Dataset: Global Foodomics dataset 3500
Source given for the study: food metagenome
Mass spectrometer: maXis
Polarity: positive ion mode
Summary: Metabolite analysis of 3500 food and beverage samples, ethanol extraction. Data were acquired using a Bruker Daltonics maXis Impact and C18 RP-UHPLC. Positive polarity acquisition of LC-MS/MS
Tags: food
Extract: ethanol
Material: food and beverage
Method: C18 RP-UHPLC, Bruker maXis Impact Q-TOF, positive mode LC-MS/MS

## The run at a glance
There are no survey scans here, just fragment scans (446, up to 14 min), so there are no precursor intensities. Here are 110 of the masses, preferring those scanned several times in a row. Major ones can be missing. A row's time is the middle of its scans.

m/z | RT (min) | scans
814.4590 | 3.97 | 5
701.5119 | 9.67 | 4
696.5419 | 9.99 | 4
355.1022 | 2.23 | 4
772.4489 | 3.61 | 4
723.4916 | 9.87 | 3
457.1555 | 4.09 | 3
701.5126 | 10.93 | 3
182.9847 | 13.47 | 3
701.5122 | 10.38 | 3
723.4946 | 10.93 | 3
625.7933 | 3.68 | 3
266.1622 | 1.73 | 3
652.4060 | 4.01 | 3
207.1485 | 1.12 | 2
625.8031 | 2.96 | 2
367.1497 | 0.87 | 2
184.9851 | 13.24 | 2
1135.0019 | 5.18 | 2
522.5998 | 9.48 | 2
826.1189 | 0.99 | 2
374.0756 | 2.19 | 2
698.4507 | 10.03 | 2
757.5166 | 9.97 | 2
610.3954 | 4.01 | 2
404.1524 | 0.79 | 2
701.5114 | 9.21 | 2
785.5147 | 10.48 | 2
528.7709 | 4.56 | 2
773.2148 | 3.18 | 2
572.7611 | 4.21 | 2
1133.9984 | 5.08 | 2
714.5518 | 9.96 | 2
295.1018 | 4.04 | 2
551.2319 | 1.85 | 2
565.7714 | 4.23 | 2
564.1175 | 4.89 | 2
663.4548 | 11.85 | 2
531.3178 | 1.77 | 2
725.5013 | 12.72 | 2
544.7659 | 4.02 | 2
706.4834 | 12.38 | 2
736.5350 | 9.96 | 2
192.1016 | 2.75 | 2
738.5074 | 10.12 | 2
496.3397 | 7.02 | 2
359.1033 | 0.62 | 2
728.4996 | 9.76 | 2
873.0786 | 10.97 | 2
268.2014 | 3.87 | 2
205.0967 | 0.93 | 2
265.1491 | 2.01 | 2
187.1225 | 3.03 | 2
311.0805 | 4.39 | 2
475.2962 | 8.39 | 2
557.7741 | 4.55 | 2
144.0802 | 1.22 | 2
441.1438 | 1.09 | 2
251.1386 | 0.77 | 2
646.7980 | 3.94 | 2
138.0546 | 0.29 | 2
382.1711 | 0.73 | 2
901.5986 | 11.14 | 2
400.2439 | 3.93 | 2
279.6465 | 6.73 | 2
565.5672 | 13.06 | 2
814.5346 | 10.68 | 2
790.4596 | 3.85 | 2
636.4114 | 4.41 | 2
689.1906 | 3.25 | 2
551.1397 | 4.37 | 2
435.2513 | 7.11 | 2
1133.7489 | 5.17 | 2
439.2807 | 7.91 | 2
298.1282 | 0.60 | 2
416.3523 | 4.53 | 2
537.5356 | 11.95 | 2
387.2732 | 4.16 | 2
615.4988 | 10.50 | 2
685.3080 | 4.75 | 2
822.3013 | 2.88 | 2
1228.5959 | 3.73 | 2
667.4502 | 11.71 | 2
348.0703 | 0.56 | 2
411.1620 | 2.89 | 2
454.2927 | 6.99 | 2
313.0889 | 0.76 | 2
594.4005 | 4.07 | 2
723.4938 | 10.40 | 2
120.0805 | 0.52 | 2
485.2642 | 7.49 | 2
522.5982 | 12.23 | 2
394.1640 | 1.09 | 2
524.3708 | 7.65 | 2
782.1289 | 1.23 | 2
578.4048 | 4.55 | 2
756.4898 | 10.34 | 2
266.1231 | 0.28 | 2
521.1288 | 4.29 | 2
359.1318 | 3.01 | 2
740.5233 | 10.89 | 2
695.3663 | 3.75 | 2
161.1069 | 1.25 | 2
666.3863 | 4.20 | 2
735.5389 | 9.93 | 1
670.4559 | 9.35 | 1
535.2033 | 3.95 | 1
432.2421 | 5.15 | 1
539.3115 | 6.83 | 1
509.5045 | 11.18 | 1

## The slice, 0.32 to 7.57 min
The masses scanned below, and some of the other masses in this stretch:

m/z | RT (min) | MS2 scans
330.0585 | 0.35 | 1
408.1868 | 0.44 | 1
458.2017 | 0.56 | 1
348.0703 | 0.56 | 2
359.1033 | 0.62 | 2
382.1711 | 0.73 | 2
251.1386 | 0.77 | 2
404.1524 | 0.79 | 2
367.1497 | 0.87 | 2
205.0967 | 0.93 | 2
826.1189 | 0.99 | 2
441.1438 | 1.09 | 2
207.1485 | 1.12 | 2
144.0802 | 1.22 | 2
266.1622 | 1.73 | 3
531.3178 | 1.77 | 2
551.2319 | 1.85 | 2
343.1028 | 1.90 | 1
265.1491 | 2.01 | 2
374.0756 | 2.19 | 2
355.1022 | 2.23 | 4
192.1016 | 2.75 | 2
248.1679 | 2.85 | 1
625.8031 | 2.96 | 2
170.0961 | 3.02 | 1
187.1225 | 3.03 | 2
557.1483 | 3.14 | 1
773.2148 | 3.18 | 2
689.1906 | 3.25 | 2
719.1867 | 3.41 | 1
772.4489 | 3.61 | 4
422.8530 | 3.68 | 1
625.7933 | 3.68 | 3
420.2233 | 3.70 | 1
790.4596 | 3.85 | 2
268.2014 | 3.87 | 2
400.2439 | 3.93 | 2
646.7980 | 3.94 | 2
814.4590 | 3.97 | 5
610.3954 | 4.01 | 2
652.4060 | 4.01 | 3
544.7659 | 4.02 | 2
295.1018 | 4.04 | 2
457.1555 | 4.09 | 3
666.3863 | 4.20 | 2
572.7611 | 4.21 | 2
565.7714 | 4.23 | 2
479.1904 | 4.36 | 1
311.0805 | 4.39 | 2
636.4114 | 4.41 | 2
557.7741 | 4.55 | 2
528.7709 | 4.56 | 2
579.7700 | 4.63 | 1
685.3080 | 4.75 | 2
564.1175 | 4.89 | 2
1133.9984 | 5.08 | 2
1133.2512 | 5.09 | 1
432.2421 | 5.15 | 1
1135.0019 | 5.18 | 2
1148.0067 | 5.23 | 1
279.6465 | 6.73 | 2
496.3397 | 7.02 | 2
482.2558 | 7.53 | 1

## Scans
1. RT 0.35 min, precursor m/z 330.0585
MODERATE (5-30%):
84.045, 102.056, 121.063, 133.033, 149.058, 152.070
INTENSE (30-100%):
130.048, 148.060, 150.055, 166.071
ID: Ion formula probably C11H17KNO8+. Another ion of the same compound would help confirm this. Confidence 0.84.
Peak formulas, by exact mass: 84.045 C4H6NO+; 148.060 C5H10NO4+ loss of C6H7KO4; 150.055 C8H8NO2+; 152.070 C8H10NO2+ loss of C3H7KO6; 166.071 C5H12NO5+ loss of C6H5KO3

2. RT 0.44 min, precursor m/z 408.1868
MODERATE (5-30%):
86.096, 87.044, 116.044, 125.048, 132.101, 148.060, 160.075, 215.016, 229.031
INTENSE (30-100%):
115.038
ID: By mass alone: 115.038 C5H7O3+, 87.044 C4H7O2+, 86.096 C5H12N+. No formula scored well. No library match.

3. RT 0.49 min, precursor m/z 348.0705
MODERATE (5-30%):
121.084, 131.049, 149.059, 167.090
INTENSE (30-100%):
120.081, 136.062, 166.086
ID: Likely formula C10H14N5O7P ([M+H]+, ion C10H15N5O7P+). Confidence 0.98.
Possible structures for C10H14N5O7P [M+H]+ (probability): N=C1N=CN=C2C1N=CN2C1OC(CO)C(O)C1OP(=O)(O)O 19%; 3'-AMP, Nc1ncnc2c1ncn2C1OC(CO)C(OP(=O)(O)O)C1O 16%; Nc1ncnc2c1ncn2C1OC(CO)C2OP(O)(O)(O)OC21 3%; none of these 62%
Peak formulas, by exact mass: 120.081 C8H10N+; 136.062 C5H6N5+

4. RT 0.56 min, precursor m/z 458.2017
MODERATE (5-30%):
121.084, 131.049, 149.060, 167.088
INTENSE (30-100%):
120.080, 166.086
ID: Ion formula probably C21H32NO10+. Confidence 0.87.
Peak formulas, by exact mass: 120.080 C8H10N+; 131.049 C9H7O+; 149.060 C9H9O2+; 166.086 C9H12NO2+

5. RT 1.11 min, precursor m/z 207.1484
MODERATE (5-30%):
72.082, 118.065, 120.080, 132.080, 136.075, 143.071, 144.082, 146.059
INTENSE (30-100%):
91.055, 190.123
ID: Composition C12H19N2O+; not identified further. This scan alone may not settle the call.

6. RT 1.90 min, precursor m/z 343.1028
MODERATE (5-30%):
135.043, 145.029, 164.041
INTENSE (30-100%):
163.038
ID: [M+H]+ of C15H18O9; a weak lead is Caffeic acid hexoside, O=C(C=Cc1ccc(O)c(O)c1)OC1OC(CO)C(O)C(O)C1O or something close to it. Confidence 0.60.
Peak formulas, by exact mass: 145.029 C9H5O2+ loss of C6H14O7; 163.038 C9H7O3+ loss of C6H12O6

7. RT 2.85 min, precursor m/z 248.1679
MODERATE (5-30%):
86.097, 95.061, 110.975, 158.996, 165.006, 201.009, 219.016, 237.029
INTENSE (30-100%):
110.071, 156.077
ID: By mass alone: 86.097 C5H12N+. Often a marker: 86.097 (leucine or isoleucine immonium); isomers are possible. No formula scored well. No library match.

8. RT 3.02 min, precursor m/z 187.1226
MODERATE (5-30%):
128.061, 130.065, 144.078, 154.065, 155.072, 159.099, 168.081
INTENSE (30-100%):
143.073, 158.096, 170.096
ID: [M+H]+ of C12H14N2; best candidate, uncertain: Tetrahydroharman, CC1NCCc2c1[nH]c1ccccc21. Confidence 0.63.
Possible structures for C12H14N2 [M+H]+ (probability): Tetrahydroharman, CC1NCCc2c1[nH]c1ccccc21 63%; 1-methyl-2,3,4,5-tetrahydro-1H-pyrido[4,3-b]indole, CC1NCCc2[nH]c3ccccc3c21 6%; none of these 31%
Peak formulas, by exact mass: 130.065 C9H8N+ loss of C3H7N; 143.073 C10H9N+•; 155.072 C11H9N+•; 158.096 C11H12N+ loss of CH3N; 170.096 C12H12N+ loss of NH3

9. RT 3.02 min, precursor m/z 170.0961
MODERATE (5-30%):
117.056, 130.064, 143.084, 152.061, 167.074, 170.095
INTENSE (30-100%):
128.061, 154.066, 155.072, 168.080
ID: Comes out with scan 8, and the two masses fit one molecule, C12H14N2, as [M+H]+ there and [M+H-NH3]+ here. So this ion is probably C12H12N+.

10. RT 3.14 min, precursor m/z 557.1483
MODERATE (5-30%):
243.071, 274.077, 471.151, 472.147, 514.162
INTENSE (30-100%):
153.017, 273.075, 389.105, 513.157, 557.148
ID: Ion formula probably C22H30NaO15+. This scan alone may not settle the call. Confidence 0.62.
Peak formulas, by exact mass: 153.017 C7H5O4+; 243.071 C7H15O9+; 273.075 C15H13O5+; 389.105 C14H22NaO11+ loss of C8H8O4; 471.151 C21H27O12+ loss of CH3NaO3; 513.157 C21H30NaO13+ loss of CO2; 557.148 C22H30NaO15+ (precursor)

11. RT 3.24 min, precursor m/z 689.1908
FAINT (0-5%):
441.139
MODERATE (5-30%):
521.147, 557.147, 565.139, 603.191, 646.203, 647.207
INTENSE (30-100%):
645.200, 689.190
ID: Likely formula C27H38O19 ([M+Na]+, ion C27H38NaO19+). Confidence 0.79.
Peak formulas, by exact mass: 441.139 C20H25O11+; 557.147 C22H30NaO15+ loss of C5H8O4; 645.200 C26H38NaO17+ loss of CO2; 689.190 C27H38NaO19+ (precursor)

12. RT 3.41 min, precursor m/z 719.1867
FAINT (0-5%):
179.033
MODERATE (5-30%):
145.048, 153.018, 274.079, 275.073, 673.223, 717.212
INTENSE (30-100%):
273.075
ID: Formula candidates: C42H32NaO10+, score 0.39. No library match.

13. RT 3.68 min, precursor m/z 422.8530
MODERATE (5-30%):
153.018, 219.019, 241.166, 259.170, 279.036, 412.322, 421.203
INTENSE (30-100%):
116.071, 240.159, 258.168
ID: By mass alone: 116.071 C5H10NO2+. No formula scored well. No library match.

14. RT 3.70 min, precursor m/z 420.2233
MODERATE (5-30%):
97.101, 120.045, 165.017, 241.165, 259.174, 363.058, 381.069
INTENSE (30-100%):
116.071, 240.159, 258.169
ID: Likely formula C19H33NO9 ([M+H]+, ion C19H34NO9+). Confidence 0.87.
Peak formulas, by exact mass: 97.101 C7H13+; 116.071 C5H10NO2+; 120.045 C7H6NO+; 240.159 C13H22NO3+ loss of C6H12O6; 258.169 C13H24NO4+ loss of C6H10O5

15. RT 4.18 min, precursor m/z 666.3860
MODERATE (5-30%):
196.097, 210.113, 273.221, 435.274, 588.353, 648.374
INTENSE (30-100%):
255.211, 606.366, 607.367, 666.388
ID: Ion formula probably C35H56NO11+. Confidence 0.59.
Possible structures for C35H55NO11 [M+H]+ (probability): CC(=O)OC1CC(C(=O)O)CNC12OC1CC3C4CCC5CC(OC6OC(CO)C(O)C(O)C6O)CCC5(C)C4CCC3(C)C1C2C (in silico) 11%; none of these 89%
Peak formulas, by exact mass: 196.097 C10H14NO3+; 210.113 C11H16NO3+; 255.211 C19H27+; 273.221 C19H29O+; 435.274 C25H39O6+; 588.353 C33H50NO8+ loss of C2H6O3; 606.366 C33H52NO9+ loss of C2H4O2; 648.374 C35H54NO10+ loss of H2O; 666.388 C35H56NO11+ (precursor)

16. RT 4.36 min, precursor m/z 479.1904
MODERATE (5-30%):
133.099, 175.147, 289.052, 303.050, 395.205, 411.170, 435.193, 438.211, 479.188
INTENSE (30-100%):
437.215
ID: Ion formula probably C22H32NaO10+. This scan alone may not settle the call. Much of the strong signal is not assigned to this ion.

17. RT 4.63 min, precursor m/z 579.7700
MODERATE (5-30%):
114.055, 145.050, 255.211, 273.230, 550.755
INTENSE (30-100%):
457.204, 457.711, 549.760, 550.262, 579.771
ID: Losses from the precursor: CH2O to 549.760. By mass alone: 114.055 C5H8NO2+. No formula scored well. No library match.

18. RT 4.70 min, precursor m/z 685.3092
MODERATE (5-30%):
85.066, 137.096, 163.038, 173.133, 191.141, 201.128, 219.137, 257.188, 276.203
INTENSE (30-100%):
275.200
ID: By mass alone: 173.133 C13H17+, 137.096 C9H13O+. No formula scored well. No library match.

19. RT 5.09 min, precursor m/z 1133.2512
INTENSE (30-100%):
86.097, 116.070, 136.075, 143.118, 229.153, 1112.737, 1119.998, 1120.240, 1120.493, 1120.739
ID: By mass alone: 143.118 C7H15N2O+, 116.070 C5H10NO2+, 86.097 C5H12N+. Often a marker: 86.097 (leucine or isoleucine immonium); isomers are possible. No formula scored well. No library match.

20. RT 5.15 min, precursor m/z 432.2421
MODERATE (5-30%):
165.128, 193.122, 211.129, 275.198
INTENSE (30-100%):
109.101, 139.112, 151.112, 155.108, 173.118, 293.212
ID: By mass alone: 173.118 C9H17O3+, 165.128 C11H17O+, 151.112 C10H15O+, 139.112 C9H15O+, 109.101 C8H13+. No formula scored well. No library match.

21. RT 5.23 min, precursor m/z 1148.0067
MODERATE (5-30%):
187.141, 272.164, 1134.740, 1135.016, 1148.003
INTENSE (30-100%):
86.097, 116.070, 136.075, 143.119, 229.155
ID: By mass alone: 143.119 C7H15N2O+, 116.070 C5H10NO2+, 86.097 C5H12N+. Often a marker: 86.097 (leucine or isoleucine immonium); isomers are possible. No formula scored well. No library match.

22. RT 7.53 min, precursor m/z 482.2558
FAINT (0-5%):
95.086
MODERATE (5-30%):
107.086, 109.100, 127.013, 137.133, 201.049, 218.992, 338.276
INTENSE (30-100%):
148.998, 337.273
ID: By mass alone: 137.133 C10H17+, 109.100 C8H13+, 107.086 C8H11+. No formula scored well. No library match.

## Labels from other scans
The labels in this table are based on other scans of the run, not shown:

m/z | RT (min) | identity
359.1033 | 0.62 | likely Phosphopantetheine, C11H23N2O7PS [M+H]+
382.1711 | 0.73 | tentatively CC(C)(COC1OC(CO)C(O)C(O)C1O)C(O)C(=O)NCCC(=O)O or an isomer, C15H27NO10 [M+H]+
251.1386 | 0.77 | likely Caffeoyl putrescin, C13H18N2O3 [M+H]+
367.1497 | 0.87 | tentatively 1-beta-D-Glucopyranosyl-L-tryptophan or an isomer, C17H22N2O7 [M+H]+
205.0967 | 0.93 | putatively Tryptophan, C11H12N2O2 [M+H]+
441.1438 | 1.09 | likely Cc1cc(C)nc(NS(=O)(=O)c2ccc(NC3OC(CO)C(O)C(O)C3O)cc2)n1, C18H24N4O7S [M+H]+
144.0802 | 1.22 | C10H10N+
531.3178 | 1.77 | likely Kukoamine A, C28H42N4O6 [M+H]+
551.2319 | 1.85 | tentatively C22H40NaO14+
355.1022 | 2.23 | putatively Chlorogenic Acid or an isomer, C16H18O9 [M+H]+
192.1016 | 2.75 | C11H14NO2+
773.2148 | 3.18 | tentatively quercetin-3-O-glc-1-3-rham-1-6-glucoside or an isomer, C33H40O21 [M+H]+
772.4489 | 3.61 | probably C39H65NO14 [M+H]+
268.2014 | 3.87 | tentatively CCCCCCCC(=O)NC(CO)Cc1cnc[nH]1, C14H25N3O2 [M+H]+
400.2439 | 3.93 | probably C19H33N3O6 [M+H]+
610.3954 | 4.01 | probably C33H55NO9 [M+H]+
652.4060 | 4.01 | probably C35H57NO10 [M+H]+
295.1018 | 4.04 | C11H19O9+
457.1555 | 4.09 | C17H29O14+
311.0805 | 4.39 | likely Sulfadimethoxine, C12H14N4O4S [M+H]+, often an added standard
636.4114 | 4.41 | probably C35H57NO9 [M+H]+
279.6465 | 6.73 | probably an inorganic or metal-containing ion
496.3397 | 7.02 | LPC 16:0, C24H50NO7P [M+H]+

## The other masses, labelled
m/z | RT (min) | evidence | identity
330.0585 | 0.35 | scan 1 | tentatively C11H17KNO8+
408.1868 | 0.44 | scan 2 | unlabelled
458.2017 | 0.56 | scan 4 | tentatively C21H32NO10+
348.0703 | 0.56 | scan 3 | probably C10H14N5O7P [M+H]+
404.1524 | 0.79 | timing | probably [M+Na]+ of the molecule that gives 382.1711 (C15H27NO10)
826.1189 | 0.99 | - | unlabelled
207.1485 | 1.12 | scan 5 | probably C12H19N2O+
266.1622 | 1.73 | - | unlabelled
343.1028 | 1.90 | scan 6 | tentatively Caffeic acid hexoside or an isomer, C15H18O9 [M+H]+
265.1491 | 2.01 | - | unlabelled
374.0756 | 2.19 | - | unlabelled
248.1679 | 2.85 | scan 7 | unlabelled
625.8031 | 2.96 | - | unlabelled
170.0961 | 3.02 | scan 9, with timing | probably [M+H-NH3]+ of the molecule that gives 187.1225 (tentatively Tetrahydroharman)
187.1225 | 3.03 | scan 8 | tentatively Tetrahydroharman, C12H14N2 [M+H]+
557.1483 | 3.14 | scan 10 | tentatively C22H30NaO15+
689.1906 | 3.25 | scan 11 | probably C27H38O19 [M+Na]+
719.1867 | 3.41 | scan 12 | unlabelled
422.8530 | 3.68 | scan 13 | unlabelled
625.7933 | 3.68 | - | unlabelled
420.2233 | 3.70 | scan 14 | probably C19H33NO9 [M+H]+
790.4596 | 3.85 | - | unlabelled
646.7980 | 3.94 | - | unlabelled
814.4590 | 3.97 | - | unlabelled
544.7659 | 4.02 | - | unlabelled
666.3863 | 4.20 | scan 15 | tentatively C35H56NO11+
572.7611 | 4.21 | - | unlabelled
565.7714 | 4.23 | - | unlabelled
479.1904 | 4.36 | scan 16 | tentatively C22H32NaO10+ (the spectrum may be mixed)
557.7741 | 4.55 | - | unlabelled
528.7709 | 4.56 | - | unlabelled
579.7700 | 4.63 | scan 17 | unlabelled
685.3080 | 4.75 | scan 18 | unlabelled
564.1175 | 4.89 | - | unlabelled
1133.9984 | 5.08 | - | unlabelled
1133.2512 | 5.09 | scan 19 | unlabelled
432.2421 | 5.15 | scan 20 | unlabelled
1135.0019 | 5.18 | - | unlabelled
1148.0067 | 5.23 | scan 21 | unlabelled
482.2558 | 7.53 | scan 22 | unlabelled

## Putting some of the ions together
- At 0.73 min, 2 masses probably come from one molecule, tentatively CC(C)(COC1OC(CO)C(O)C(O)C1O)C(O)C(=O)NCCC(=O)O or an isomer (C15H27NO10): 382.1711 [M+H]+ and 404.1524 [M+Na]+.
- At 3.03 min, 2 masses probably come from one molecule, tentatively Tetrahydroharman (C12H14N2): 187.1225 [M+H]+ and 170.0961 [M+H-NH3]+.